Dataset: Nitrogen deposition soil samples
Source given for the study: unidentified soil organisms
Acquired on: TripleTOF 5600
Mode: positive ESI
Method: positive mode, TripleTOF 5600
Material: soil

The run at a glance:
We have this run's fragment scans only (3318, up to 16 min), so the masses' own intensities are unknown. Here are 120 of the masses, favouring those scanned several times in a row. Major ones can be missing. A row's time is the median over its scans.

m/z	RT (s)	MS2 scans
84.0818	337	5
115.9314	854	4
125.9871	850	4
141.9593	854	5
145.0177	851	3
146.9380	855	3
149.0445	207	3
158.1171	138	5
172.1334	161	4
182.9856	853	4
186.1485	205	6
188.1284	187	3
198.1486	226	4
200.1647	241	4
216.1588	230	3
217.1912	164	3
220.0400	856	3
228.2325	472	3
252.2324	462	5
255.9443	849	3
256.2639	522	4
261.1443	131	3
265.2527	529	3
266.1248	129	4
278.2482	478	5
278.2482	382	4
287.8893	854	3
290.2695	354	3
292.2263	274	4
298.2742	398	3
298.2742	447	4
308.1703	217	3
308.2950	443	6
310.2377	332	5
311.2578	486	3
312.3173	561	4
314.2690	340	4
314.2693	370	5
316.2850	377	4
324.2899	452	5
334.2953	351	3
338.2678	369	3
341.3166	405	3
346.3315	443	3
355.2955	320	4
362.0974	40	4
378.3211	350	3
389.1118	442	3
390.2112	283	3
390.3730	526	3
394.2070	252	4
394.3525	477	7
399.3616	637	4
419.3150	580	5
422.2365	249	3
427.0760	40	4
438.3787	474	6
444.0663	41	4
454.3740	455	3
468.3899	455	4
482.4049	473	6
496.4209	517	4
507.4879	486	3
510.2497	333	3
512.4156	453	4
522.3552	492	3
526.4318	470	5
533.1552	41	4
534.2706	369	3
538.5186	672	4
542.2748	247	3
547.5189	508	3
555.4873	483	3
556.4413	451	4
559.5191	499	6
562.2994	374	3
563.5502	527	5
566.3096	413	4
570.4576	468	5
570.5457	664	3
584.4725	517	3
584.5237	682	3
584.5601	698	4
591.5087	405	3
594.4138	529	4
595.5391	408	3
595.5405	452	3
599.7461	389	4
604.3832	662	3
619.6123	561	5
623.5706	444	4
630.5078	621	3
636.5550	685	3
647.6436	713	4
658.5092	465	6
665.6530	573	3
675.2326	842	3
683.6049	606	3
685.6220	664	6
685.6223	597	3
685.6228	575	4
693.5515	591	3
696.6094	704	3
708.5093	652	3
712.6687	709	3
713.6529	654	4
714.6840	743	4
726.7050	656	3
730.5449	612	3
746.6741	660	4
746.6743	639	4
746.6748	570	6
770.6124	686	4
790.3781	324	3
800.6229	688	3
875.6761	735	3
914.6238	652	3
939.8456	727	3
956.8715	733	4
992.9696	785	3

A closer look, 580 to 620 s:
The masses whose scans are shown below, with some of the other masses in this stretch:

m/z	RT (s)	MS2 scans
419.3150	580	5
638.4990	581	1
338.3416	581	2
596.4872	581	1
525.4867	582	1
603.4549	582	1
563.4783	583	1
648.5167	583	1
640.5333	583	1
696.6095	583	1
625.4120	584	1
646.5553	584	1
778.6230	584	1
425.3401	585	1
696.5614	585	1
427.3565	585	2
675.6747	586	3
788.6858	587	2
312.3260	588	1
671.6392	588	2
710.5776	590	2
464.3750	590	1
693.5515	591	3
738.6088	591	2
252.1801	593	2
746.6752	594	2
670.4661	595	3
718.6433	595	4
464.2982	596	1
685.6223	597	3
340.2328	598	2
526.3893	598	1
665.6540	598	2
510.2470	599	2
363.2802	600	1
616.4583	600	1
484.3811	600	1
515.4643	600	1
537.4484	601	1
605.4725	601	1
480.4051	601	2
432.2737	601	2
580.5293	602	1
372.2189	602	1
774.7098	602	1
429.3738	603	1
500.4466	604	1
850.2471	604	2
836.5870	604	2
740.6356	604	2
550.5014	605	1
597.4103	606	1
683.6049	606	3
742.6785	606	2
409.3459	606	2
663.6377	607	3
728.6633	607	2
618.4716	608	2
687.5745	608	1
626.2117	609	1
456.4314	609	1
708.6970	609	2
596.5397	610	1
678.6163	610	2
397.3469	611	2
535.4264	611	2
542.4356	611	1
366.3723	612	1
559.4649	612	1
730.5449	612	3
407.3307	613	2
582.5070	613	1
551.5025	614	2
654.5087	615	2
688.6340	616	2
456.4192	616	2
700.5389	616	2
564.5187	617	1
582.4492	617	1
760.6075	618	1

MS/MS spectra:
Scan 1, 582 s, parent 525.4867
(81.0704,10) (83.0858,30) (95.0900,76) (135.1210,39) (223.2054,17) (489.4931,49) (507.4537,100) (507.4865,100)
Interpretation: Fragments with one fitting formula: 83.0858 C6H11+, 81.0704 C6H9+. Formula: undetermined. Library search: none.

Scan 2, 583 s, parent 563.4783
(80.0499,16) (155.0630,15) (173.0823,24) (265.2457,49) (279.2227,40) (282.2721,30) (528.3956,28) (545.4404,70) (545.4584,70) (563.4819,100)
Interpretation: Fragments with one fitting formula: 80.0499 C5H6N+. Formula: undetermined. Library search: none.

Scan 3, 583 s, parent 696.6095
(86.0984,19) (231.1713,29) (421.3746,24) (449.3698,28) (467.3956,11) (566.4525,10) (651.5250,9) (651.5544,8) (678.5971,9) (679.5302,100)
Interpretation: Tentative composition C44H83KNO2+. This ion alone may not settle the call. Much of the strong signal is not assigned to this ion.

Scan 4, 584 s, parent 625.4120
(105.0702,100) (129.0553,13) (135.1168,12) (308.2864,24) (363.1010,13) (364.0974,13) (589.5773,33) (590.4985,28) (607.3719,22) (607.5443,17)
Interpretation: Fragments with one fitting formula: 105.0702 C8H9+. Formula: undetermined. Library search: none.

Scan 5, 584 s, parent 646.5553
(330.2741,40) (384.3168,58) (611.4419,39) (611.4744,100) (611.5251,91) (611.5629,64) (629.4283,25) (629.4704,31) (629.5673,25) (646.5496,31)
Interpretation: Formula: undetermined. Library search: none.

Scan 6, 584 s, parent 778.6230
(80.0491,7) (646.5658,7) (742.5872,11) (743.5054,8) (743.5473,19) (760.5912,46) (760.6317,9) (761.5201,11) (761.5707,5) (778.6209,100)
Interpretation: Formula: undetermined. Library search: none.

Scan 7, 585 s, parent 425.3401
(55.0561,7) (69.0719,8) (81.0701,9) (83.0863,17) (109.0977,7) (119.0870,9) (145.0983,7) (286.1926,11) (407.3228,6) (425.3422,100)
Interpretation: Tentative composition C29H45O2+. This scan alone may not settle the call.
Fragment ions:
425.3422 precursor
119.0870 C9H11+
83.0863 C6H11+
81.0701 C6H9+

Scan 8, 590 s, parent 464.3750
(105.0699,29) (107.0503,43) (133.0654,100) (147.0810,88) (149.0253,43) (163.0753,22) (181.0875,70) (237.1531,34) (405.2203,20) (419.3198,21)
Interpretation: Tentative composition C28H50NO4+.
Fragment ions:
419.3198 C26H43O4+ loss of C2H7N
181.0875 C10H13O3+
163.0753 C10H11O2+
147.0810 C10H11O+
133.0654 C9H9O+
107.0503 C7H7O+
105.0699 C8H9+

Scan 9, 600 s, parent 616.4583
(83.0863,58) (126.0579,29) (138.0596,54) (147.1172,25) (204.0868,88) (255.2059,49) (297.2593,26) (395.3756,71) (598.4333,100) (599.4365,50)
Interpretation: Mass differences fit NH3 to 599.4365. Fragments with one fitting formula: 147.1172 C11H15+, 83.0863 C6H11+. Formula: undetermined. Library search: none.

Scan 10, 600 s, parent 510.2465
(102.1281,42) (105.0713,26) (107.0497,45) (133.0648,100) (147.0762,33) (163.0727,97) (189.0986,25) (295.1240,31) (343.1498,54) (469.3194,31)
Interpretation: Fragments with one fitting formula: 102.1281 C6H16N+. Formula: undetermined. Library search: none.

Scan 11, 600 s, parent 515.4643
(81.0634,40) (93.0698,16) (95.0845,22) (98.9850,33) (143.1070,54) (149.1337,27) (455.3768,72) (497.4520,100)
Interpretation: Tentative composition C31H63O5+.

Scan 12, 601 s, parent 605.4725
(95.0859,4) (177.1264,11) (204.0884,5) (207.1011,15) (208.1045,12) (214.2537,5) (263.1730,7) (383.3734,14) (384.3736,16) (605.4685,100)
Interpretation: Fragments with one fitting formula: 95.0859 C7H11+. Formula: undetermined. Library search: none.

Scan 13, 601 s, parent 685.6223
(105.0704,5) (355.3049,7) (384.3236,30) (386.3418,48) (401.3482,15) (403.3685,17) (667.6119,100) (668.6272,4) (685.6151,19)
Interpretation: Likely formula C44H80N2O3 ([M+H]+, ion C44H81N2O3+).
Candidates for C44H80N2O3 [M+H]+, with the chance of each:
CCCCCCCCCCCCCCCCCC(=O)NCc1cccc(CNC(=O)CCCCCCCCCCC(O)CCCCCC)c1 16%
CCCCCCCCCCCCCCCCCC(=O)NCc1cccc(CNC(=O)CCCCCCCCCCCCCCCCCO)c1 (in silico) 3%
something else 81%
Fragment ions:
667.6119 C44H79N2O2+ loss of H2O
403.3685 C26H47N2O+
386.3418 C26H44NO+
384.3236 C26H42NO+
105.0704 C8H9+

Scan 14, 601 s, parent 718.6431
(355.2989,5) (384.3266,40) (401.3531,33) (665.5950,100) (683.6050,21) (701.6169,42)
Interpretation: Likely formula C44H80N2O4 ([M+NH4]+, ion C44H84N3O4+).
Fragment ions:
701.6169 C44H81N2O4+ loss of NH3
683.6050 C44H79N2O3+ loss of H2O + NH3
665.5950 C44H77N2O2+ loss of 2 H2O + NH3
401.3531 C26H45N2O+
384.3266 C26H42NO+

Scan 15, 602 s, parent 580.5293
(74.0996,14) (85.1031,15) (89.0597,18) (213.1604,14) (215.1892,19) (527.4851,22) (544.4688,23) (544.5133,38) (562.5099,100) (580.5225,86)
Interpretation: Fragments with one fitting formula: 89.0597 C4H9O2+. Formula: undetermined. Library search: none.

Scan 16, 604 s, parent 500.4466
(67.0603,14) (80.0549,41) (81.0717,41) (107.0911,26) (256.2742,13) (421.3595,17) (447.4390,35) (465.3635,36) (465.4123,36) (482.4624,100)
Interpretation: Mass differences fit H2O + NH3 to 465.4123. Formula: undetermined. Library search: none.

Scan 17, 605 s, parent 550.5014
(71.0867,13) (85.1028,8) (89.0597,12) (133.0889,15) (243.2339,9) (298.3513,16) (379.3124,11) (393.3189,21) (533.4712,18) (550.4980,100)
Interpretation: Fragments with one fitting formula: 89.0597 C4H9O2+, 85.1028 C6H13+, 71.0867 C5H11+. Formula: undetermined. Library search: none.

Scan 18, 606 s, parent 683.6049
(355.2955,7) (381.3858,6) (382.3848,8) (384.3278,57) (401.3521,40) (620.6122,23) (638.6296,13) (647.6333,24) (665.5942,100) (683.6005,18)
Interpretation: Mass differences fit H2O to 665.5942, HCl to 647.6333. Tentative formulas, best first: C44H79N2O3+, score 0.22. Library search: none.

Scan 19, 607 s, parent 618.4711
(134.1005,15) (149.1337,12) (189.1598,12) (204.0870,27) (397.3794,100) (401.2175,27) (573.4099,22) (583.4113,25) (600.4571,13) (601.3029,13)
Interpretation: Tentative composition C37H64NO6+. This scan alone may not settle the call.

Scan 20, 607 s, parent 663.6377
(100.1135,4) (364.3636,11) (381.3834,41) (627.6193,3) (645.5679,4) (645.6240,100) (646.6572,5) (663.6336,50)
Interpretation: Likely formula C42H82N2O3 ([M+H]+, ion C42H83N2O3+).

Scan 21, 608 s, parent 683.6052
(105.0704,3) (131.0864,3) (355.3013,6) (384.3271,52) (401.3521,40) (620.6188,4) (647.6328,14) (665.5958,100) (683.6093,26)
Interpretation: Mass differences fit H2O to 665.5958, HCl to 647.6328. Tentative formulas, best first: C44H79N2O3+, score 0.26. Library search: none.

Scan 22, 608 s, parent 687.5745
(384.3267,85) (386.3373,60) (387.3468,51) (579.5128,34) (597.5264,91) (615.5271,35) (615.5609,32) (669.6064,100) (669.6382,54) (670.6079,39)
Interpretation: Formula: undetermined. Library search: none.

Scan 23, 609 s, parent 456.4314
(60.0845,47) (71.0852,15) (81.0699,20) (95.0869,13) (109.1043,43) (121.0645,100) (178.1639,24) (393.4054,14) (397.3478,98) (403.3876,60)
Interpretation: Fragments with one fitting formula: 95.0869 C7H11+, 71.0852 C5H11+. Formula: undetermined. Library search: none.

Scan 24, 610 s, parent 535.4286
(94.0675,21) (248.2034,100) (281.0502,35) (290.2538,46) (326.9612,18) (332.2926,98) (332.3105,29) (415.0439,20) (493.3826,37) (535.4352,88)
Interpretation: Tentative composition C31H60NaO5+. This ion alone may not settle the call.

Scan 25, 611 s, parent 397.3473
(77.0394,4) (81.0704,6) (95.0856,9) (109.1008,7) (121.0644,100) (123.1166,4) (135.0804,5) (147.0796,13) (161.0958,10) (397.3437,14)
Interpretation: Likely formula C28H44O ([M+H]+, ion C28H45O+).
Candidates for C28H44O [M+H]+, with the chance of each:
CC(C)C(C)CCC(C)C1CCC2C3CCC4=CC(=O)C=CC4(C)C3CCC12C (in silico) 10%
CCC(CCC(C)C1CCC2C1CCC1C2CCC2=CC(=O)C=CC21C)C(C)C 6%
something else 84%
Fragment ions:
397.3437 precursor
161.0958 C11H13O+
147.0796 C10H11O+
135.0804 C9H11O+
123.1166 C9H15+
121.0644 C8H9O+
109.1008 C8H13+
95.0856 C7H11+
81.0704 C6H9+

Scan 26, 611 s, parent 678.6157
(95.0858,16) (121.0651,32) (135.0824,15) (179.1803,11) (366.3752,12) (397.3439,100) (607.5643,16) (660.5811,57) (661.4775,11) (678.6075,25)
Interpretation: Tentative formulas, best first: C46H80NO2+, score 0.63. If right, neutral C46H76O2, [M+NH4]+. Assuming C46H80NO2+: assigned product ions: 397.3439 C28H45O+, 366.3752 C24H48NO+, 179.1803 C13H23+, 121.0651 C8H9O+, 95.0858 C7H11+. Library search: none.

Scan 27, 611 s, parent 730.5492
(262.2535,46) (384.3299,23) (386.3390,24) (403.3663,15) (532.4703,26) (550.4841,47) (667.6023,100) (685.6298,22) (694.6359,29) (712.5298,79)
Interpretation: Tentative composition C40H76NO10+.

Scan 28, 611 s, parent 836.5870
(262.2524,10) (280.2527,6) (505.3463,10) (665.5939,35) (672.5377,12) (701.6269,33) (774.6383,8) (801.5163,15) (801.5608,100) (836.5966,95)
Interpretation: Tentative composition C47H82NO11+. This scan alone may not settle the call.

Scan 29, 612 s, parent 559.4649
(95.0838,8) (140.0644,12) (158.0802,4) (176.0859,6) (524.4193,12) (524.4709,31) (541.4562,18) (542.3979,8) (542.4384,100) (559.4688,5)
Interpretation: Mass differences fit NH3 to 542.4384, H2O to 541.4562. Formula: undetermined. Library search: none.

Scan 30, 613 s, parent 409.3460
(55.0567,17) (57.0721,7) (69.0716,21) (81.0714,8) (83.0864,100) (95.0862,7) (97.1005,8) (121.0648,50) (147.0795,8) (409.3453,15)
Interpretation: Tentatively CCC(C=CC(C)C1CCC2C3CCC4=CC(=O)C=CC4(C)C3CCC12C)C(C)C (C29H44O, [M+H]+). Likely class: Steroids and steroid derivatives.
Candidates for C29H44O [M+H]+, with the chance of each:
CCC(C=CC(C)C1CCC2C3CCC4=CC(=O)C=CC4(C)C3CCC12C)C(C)C 58%
CCC(C=CC(C)C1CCC2C3CC(=O)C4=CC=CCC4(C)C3CCC12C)C(C)C 6%
CCC(C=CC(C)C1CCC2C3CCC4=CC=CC(=O)C4(C)C3CCC12C)C(C)C 5%
something else 31%
Fragment ions:
409.3453 precursor
147.0795 C10H11O+
121.0648 C8H9O+
97.1005 C7H13+
95.0862 C7H11+
83.0864 C6H11+
81.0714 C6H9+

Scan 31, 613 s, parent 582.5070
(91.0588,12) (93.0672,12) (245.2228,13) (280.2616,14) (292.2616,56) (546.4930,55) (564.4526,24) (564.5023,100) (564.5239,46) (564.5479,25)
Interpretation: Tentative composition C35H68NO5+.
Fragment ions:
564.5023 C35H66NO4+ loss of H2O
546.4930 C35H64NO3+ loss of 2 H2O
292.2616 C19H34NO+
280.2616 C18H34NO+

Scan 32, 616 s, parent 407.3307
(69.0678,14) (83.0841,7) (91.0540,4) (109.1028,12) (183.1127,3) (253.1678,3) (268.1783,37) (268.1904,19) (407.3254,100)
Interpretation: Fragments with one fitting formula: 109.1028 C8H13+, 83.0841 C6H11+. Formula: undetermined. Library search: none.

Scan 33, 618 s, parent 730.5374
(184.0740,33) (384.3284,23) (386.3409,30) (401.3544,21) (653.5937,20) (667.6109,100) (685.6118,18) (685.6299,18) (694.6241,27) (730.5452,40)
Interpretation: Tentative composition C40H77NO8P+.

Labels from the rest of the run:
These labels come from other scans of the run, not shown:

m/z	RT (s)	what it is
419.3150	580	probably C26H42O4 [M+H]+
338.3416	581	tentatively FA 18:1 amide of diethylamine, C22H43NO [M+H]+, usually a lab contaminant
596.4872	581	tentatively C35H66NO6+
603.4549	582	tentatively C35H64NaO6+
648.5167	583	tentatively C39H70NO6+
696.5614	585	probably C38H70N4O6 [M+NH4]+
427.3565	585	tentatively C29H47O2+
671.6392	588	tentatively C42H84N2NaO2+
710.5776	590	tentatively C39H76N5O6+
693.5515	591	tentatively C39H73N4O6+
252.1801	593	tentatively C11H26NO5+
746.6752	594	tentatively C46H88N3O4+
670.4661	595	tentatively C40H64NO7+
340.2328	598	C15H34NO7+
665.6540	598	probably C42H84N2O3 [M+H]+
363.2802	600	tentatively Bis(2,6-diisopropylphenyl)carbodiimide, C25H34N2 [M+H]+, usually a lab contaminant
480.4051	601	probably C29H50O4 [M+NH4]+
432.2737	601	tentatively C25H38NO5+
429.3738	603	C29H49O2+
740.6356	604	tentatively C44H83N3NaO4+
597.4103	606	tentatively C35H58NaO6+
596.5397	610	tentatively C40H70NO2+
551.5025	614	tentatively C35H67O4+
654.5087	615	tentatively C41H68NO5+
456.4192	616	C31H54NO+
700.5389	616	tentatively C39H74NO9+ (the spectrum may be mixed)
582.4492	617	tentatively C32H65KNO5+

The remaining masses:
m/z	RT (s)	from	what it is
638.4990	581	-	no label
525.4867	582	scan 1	no label
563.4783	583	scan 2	no label
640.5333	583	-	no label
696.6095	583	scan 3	tentatively C44H83KNO2+ (the spectrum may be mixed)
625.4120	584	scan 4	no label
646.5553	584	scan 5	no label
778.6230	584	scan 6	no label
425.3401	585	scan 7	tentatively C29H45O2+
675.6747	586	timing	probably [2M+H]+ of the molecule that gives 338.3416 (tentatively FA 18:1 amide of diethylamine), usually a lab contaminant
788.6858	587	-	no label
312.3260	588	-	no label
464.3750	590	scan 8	tentatively C28H50NO4+
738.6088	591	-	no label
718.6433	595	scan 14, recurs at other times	probably C44H80N2O4 [M+NH4]+ (perhaps background, or a peak's tail)
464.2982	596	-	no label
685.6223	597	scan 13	probably C44H80N2O3 [M+H]+
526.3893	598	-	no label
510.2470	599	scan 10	no label
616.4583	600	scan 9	no label
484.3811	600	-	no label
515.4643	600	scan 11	tentatively C31H63O5+
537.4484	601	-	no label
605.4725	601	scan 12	no label
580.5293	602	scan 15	no label
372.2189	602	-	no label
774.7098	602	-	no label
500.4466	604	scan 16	no label
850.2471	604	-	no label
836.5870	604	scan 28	tentatively C47H82NO11+
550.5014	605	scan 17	no label
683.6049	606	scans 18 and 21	no label
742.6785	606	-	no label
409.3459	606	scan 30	tentatively CCC(C=CC(C)C1CCC2C3CCC4=CC(=O)C=CC4(C)C3CCC12C)C(C)C, C29H44O [M+H]+
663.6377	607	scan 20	probably C42H82N2O3 [M+H]+
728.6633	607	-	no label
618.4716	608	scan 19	tentatively C37H64NO6+
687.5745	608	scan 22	no label
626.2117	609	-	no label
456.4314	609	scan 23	no label
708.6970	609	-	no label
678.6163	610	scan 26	no label
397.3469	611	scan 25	probably C28H44O [M+H]+
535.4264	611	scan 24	tentatively C31H60NaO5+
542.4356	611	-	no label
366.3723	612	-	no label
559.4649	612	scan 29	no label
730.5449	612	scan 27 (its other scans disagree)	tentatively C40H76NO10+
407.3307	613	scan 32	no label
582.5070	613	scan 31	tentatively C35H68NO5+
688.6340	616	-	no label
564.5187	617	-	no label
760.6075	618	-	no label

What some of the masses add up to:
- At 581 s, 2 masses probably come from one molecule, tentatively FA 18:1 amide of diethylamine (C22H43NO), usually a lab contaminant: 338.3416 [M+H]+ and 675.6747 [2M+H]+.